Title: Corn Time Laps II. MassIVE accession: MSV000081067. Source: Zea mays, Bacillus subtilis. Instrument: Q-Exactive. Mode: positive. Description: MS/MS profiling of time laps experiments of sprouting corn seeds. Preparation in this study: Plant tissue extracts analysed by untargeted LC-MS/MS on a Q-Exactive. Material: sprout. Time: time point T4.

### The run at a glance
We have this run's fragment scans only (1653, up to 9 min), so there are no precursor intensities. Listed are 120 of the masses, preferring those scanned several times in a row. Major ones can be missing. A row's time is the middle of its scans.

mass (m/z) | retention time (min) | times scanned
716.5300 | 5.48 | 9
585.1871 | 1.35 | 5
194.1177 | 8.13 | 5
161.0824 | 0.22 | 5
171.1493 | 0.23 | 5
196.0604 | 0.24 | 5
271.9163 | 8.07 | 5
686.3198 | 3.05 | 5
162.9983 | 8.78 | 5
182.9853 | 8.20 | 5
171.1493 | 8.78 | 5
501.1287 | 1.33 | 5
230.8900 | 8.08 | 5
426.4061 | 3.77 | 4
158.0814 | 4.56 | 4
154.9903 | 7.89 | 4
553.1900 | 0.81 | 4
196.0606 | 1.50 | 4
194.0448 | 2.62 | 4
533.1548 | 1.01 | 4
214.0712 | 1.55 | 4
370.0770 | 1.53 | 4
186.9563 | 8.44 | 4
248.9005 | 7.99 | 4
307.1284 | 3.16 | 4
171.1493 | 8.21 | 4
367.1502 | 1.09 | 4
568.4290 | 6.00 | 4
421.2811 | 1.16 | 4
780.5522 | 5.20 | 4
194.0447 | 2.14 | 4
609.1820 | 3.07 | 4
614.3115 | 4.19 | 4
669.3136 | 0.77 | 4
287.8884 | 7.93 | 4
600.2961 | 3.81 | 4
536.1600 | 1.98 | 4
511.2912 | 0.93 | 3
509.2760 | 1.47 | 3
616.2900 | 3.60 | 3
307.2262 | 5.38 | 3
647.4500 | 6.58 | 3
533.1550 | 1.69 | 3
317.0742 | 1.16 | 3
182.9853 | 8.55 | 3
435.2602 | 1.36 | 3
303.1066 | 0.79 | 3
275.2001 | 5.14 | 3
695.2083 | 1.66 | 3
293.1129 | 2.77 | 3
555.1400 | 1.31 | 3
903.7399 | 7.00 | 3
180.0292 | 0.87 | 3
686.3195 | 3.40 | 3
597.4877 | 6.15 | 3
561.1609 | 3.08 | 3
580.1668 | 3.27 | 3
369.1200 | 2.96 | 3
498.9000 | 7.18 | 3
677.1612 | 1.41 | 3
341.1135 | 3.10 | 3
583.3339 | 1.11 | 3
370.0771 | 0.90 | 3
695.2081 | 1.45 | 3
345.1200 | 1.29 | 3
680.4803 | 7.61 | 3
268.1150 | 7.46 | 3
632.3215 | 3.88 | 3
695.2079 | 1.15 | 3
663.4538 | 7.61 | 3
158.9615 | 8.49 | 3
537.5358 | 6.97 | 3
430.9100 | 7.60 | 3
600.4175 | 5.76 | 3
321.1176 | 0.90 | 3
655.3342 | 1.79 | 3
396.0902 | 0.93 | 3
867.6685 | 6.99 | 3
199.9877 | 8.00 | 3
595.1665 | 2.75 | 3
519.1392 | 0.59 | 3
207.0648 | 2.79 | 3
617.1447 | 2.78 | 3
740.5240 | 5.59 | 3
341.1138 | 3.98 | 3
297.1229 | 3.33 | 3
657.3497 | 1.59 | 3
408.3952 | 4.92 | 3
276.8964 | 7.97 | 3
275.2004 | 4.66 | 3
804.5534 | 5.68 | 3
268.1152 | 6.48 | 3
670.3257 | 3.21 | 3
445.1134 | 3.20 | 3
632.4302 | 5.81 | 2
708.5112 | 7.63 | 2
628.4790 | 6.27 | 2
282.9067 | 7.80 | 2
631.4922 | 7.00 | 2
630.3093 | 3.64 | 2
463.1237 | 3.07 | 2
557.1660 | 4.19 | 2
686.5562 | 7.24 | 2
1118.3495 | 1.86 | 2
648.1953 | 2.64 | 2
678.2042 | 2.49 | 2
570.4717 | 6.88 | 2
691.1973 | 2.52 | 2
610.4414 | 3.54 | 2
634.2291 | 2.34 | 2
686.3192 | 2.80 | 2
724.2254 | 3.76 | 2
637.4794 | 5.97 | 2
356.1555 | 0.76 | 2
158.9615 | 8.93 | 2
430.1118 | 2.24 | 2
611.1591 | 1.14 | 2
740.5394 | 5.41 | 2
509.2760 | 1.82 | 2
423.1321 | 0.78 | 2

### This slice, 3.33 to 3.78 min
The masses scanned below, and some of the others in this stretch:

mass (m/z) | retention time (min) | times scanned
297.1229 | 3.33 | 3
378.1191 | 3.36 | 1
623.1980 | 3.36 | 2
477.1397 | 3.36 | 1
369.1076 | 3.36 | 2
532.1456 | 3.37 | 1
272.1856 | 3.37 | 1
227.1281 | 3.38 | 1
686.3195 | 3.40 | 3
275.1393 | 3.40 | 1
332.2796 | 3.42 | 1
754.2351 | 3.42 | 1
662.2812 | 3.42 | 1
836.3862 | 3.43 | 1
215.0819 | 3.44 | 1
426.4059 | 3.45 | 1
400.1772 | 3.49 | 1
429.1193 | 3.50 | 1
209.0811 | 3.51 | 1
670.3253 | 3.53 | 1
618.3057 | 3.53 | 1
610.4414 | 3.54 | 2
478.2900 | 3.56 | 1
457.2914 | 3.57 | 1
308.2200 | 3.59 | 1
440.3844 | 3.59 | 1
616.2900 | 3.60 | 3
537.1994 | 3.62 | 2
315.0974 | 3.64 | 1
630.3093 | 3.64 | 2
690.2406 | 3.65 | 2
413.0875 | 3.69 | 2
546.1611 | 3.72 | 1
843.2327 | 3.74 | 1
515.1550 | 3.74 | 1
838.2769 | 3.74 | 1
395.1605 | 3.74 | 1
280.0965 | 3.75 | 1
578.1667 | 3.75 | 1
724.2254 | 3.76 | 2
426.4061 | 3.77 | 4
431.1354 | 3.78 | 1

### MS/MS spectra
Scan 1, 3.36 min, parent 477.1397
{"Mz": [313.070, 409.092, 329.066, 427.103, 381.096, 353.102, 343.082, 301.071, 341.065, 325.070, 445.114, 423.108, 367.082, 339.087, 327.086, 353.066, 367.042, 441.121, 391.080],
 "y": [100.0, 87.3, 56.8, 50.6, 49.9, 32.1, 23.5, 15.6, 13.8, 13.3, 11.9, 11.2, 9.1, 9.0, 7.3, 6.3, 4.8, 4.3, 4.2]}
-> C23H25O11+; most likely C23H24O11 as [M+H]+. No structure assigned. Class: Flavonoids.
Fragment ions: 445.114 C22H21O10+; 427.103 C22H19O9+; 423.108 C23H19O8+; 409.092 C22H17O8+; 391.080 C22H15O7+; 381.096 C21H17O7+; 367.082 C20H15O7+; 353.102 C20H17O6+; 343.082 C18H15O7+; 341.065 C18H13O7+; 339.087 C19H15O6+; 329.066 C17H13O7+; 327.086 C18H15O6+; 325.070 C18H13O6+; 313.070 C17H13O6+; 301.071 C16H13O6+

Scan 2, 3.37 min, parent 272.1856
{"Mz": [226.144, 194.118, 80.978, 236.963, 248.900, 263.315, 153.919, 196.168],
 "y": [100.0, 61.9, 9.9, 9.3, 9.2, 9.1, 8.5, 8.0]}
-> C14H26NO4+; most likely C14H25NO4 as [M+H]+. No structure assigned.
Fragment ions: 226.144 C12H20NO3+; 194.118 C11H16NO2+

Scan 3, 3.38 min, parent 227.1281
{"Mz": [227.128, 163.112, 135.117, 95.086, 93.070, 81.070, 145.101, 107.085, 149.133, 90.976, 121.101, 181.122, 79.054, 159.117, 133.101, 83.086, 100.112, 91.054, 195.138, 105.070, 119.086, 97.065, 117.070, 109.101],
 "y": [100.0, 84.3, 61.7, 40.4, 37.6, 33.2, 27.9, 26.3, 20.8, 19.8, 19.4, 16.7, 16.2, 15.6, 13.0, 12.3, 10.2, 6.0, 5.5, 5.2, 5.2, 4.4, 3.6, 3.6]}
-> The ion is C12H19O4+.
Fragment ions: 227.128 C12H19O4+ (precursor); 181.122 C11H17O2+; 163.112 C11H15O+; 149.133 C11H17+; 145.101 C11H13+; 135.117 C10H15+; 133.101 C10H13+; 121.101 C9H13+; 119.086 C9H11+; 117.070 C9H9+; 109.101 C8H13+; 107.085 C8H11+; 105.070 C8H9+; 97.065 C6H9O+; 95.086 C7H11+; 93.070 C7H9+; 91.054 C7H7+; 83.086 C6H11+; 81.070 C6H9+; 79.054 C6H7+

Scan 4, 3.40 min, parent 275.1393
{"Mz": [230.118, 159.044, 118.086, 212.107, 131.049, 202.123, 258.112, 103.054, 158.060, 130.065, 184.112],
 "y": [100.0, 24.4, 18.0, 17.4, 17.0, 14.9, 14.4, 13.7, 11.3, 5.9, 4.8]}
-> Ion formula probably C15H19N2O3+. Another ion of the same compound would help confirm this.
Fragment ions: 258.112 C15H16NO3+; 230.118 C14H16NO2+; 212.107 C14H14NO+; 202.123 C13H16NO+; 184.112 C13H14N+; 159.044 C10H7O2+; 158.060 C10H8NO+; 131.049 C9H7O+; 130.065 C9H8N+; 118.086 C5H12NO2+; 103.054 C8H7+

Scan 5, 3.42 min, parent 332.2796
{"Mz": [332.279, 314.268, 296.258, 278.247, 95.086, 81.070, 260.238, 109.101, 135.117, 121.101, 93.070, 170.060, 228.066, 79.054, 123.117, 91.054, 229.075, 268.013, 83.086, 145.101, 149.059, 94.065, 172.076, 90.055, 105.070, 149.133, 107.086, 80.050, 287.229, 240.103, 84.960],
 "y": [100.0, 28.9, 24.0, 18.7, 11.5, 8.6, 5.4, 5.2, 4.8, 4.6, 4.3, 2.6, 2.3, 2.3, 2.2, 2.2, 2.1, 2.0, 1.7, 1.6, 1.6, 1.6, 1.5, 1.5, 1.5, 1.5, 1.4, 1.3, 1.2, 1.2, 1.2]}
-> C18H38NO4+; most likely C18H37NO4 as [M+H]+. No structure assigned.
Fragment ions: 332.279 C18H38NO4+ (precursor); 314.268 C18H36NO3+; 296.258 C18H34NO2+; 278.247 C18H32NO+; 260.238 C18H30N+; 149.133 C11H17+; 145.101 C11H13+; 135.117 C10H15+; 123.117 C9H15+; 121.101 C9H13+; 109.101 C8H13+; 107.086 C8H11+; 105.070 C8H9+; 95.086 C7H11+; 94.065 C6H8N+; 93.070 C7H9+; 91.054 C7H7+; 90.055 C3H8NO2+; 83.086 C6H11+; 81.070 C6H9+; 80.050 C5H6N+; 79.054 C6H7+

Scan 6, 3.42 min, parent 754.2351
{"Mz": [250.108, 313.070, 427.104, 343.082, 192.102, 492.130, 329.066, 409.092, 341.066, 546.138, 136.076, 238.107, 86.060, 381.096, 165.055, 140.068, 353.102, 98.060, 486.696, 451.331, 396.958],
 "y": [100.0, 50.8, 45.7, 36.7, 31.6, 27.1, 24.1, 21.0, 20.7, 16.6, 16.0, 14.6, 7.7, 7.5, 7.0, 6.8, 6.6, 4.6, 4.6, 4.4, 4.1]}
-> Ion formula probably C37H40NO16+.
Fragment ions: 546.138 C29H24NO10+; 492.130 C26H22NO9+; 427.104 C22H19O9+; 409.092 C22H17O8+; 381.096 C21H17O7+; 353.102 C20H17O6+; 343.082 C18H15O7+; 341.066 C18H13O7+; 329.066 C17H13O7+; 313.070 C17H13O6+; 250.108 C13H16NO4+; 238.107 C12H16NO4+; 192.102 C11H14NO2+; 165.055 C9H9O3+; 136.076 C8H10NO+; 98.060 C5H8NO+; 86.060 C4H8NO+

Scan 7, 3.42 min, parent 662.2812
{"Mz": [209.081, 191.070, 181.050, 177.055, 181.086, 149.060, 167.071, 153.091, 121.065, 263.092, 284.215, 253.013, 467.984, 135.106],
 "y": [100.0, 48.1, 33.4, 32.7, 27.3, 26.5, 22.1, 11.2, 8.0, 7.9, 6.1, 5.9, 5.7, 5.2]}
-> C33H44NO13+; most likely C33H40O13 as [M+NH4]+. No structure assigned.
Fragment ions: 263.092 C14H15O5+; 209.081 C11H13O4+; 191.070 C11H11O3+; 181.086 C10H13O3+; 181.050 C9H9O4+; 177.055 C10H9O3+; 167.071 C9H11O3+; 153.091 C9H13O2+; 149.060 C9H9O2+; 121.065 C8H9O+

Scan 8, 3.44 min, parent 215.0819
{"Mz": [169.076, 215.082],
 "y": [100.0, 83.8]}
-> C12H11N2O2+; most likely C12H10N2O2 as [M+H]+. No structure assigned.
Structure candidates for C12H10N2O2 [M+H]+, most likely first: 0.27 4,9-dihydro-3H-pyrido[3,4-b]indole-3-carboxylic acid, O=C(O)C1Cc2c([nH]c3ccccc23)C=N1; 0.04 2,3-dihydro-1H-perimidine-2-carboxylic acid, O=C(O)C1Nc2cccc3cccc(c23)N1; 0.69 none of these
Fragment ions: 215.082 C12H11N2O2+ (precursor); 169.076 C11H9N2+

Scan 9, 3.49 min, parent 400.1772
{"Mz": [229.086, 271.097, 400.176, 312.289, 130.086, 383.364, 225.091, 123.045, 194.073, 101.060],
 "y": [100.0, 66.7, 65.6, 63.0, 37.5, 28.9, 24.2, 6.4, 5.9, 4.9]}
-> By mass alone: 130.086 C6H12NO2+, 123.045 C7H7O2+. Formula: undetermined. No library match.

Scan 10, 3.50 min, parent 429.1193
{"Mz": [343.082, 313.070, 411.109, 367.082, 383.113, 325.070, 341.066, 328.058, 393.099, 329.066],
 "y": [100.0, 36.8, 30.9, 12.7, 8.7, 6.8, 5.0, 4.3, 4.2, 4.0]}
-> Neutral losses: H2O to 411.109. Tentative formulas, best first: C23H17N4O5+ 0.80. Assuming C23H17N4O5+: peaks explained: 411.109 C23H15N4O4+, 393.099 C23H13N4O3+, 383.113 C22H15N4O3+, 367.082 C21H11N4O3+, 343.082 C19H11N4O3+. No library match.

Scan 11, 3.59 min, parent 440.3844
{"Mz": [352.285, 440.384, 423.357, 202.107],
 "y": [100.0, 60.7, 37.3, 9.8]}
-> C25H50N3O3+; most likely C25H49N3O3 as [M+H]+. No structure assigned.
Fragment ions: 440.384 C25H50N3O3+ (precursor); 423.357 C25H47N2O3+; 352.285 C21H38NO3+

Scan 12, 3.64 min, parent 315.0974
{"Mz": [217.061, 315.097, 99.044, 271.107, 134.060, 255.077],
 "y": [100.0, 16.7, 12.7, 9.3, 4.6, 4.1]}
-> Best formula C16H14N2O5 as [M+H]+; not identified further.
Fragment ions: 315.097 C16H15N2O5+ (precursor); 271.107 C15H15N2O3+; 255.077 C14H11N2O3+; 217.061 C11H9N2O3+; 134.060 C8H8NO+; 99.044 C5H7O2+

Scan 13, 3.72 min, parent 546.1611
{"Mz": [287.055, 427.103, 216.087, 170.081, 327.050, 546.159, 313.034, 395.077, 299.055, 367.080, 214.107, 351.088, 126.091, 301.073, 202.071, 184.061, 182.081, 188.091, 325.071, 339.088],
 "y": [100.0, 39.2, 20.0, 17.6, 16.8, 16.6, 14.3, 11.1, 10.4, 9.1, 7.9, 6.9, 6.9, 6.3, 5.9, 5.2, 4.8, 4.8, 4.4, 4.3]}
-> Level 4: C26H28NO12+.
Fragment ions: 546.159 C26H28NO12+ (precursor); 427.103 C22H19O9+; 395.077 C21H15O8+; 367.080 C20H15O7+; 339.088 C19H15O6+; 327.050 C17H11O7+; 325.071 C18H13O6+; 313.034 C16H9O7+; 299.055 C16H11O6+; 287.055 C15H11O6+; 216.087 C9H14NO5+; 214.107 C10H16NO4+; 202.071 C8H12NO5+; 188.091 C8H14NO4+; 184.061 C8H10NO4+; 182.081 C9H12NO3+; 170.081 C8H12NO3+; 126.091 C7H12NO+

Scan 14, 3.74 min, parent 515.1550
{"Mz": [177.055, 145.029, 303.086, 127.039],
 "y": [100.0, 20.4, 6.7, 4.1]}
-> Ion formula probably C26H27O11+.
Fragment ions: 303.086 C16H15O6+; 177.055 C10H9O3+; 145.029 C9H5O2+; 127.039 C6H7O3+

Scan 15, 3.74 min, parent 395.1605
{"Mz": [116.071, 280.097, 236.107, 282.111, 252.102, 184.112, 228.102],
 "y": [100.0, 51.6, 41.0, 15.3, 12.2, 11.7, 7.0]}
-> C22H23N2O5+; most likely C22H22N2O5 as [M+H]+. No structure assigned.
Fragment ions: 282.111 C17H16NO3+; 280.097 C17H14NO3+; 252.102 C16H14NO2+; 236.107 C16H14NO+; 228.102 C14H14NO2+; 184.112 C13H14N+; 116.071 C5H10NO2+

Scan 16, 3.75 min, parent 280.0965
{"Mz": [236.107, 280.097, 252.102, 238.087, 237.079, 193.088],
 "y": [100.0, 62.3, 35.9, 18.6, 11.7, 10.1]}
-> Ion formula probably C17H14NO3+.
Fragment ions: 280.097 C17H14NO3+ (precursor); 252.102 C16H14NO2+; 238.087 C15H12NO2+; 237.079 C15H11NO2+•; 236.107 C16H14NO+; 193.088 C14H11N+•

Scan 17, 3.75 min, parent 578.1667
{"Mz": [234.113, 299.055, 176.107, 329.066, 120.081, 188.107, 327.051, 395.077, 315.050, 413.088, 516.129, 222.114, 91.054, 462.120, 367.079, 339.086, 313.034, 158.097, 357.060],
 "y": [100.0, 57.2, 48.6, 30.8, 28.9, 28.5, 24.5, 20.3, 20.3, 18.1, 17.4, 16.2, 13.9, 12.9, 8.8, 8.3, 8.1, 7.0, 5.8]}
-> Tentative formulas, best first: C30H28NO11+ 0.57. Assuming C30H28NO11+: fragment formulas: 516.129 C28H22NO9+, 462.120 C25H20NO8+, 413.088 C21H17O9+, 395.077 C21H15O8+, 357.060 C18H13O8+, 339.086 C19H15O6+, 329.066 C17H13O7+, 327.051 C17H11O7+, 315.050 C16H11O7+, 313.034 C16H9O7+, 299.055 C16H11O6+, 234.113 C13H16NO3+, 222.114 C12H16NO3+, 188.107 C12H14NO+, 176.107 C11H14NO+, 158.097 C11H12N+, 120.081 C8H10N+, 91.054 C7H7+. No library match.

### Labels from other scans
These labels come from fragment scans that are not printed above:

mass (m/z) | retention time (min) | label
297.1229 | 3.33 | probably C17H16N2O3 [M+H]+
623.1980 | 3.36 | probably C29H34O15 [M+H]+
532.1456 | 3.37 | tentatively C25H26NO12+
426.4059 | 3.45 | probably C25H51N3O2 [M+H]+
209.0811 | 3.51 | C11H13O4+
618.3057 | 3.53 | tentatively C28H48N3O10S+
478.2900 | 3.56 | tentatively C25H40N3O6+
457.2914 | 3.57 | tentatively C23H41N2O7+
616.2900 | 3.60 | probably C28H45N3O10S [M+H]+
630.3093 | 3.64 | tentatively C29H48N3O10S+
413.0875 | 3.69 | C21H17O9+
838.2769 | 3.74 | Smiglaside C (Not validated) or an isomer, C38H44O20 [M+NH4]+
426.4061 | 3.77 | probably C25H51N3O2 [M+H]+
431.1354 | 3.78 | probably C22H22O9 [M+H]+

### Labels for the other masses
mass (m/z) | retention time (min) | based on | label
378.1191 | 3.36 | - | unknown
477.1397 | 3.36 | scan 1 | probably C23H24O11 [M+H]+
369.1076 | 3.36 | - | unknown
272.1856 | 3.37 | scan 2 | probably C14H25NO4 [M+H]+
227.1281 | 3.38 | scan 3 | C12H19O4+
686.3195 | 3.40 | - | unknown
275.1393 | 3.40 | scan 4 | tentatively C15H19N2O3+
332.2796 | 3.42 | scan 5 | probably C18H37NO4 [M+H]+
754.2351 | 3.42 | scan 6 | tentatively C37H40NO16+
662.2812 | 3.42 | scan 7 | probably C33H40O13 [M+NH4]+
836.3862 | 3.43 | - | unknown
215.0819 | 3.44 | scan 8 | probably C12H10N2O2 [M+H]+
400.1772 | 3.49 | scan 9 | unknown
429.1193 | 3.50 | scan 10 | unknown
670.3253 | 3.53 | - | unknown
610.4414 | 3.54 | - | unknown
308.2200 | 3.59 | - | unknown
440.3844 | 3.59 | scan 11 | probably C25H49N3O3 [M+H]+
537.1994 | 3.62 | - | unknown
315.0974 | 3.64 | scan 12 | probably C16H14N2O5 [M+H]+
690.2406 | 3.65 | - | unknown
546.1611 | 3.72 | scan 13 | C26H28NO12+
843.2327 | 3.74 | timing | probably [M+Na]+ of the molecule that gives 838.2769 (Smiglaside C (Not validated) or an isomer)
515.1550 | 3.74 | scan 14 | tentatively C26H27O11+
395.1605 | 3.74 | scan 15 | probably C22H22N2O5 [M+H]+
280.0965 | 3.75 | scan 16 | tentatively C17H14NO3+
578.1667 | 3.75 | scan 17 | unknown
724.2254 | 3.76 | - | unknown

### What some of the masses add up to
- At 3.74 min, 2 masses probably come from one molecule, Smiglaside C (Not validated) or an isomer (C38H44O20): 838.2769 [M+NH4]+ and 843.2327 [M+Na]+.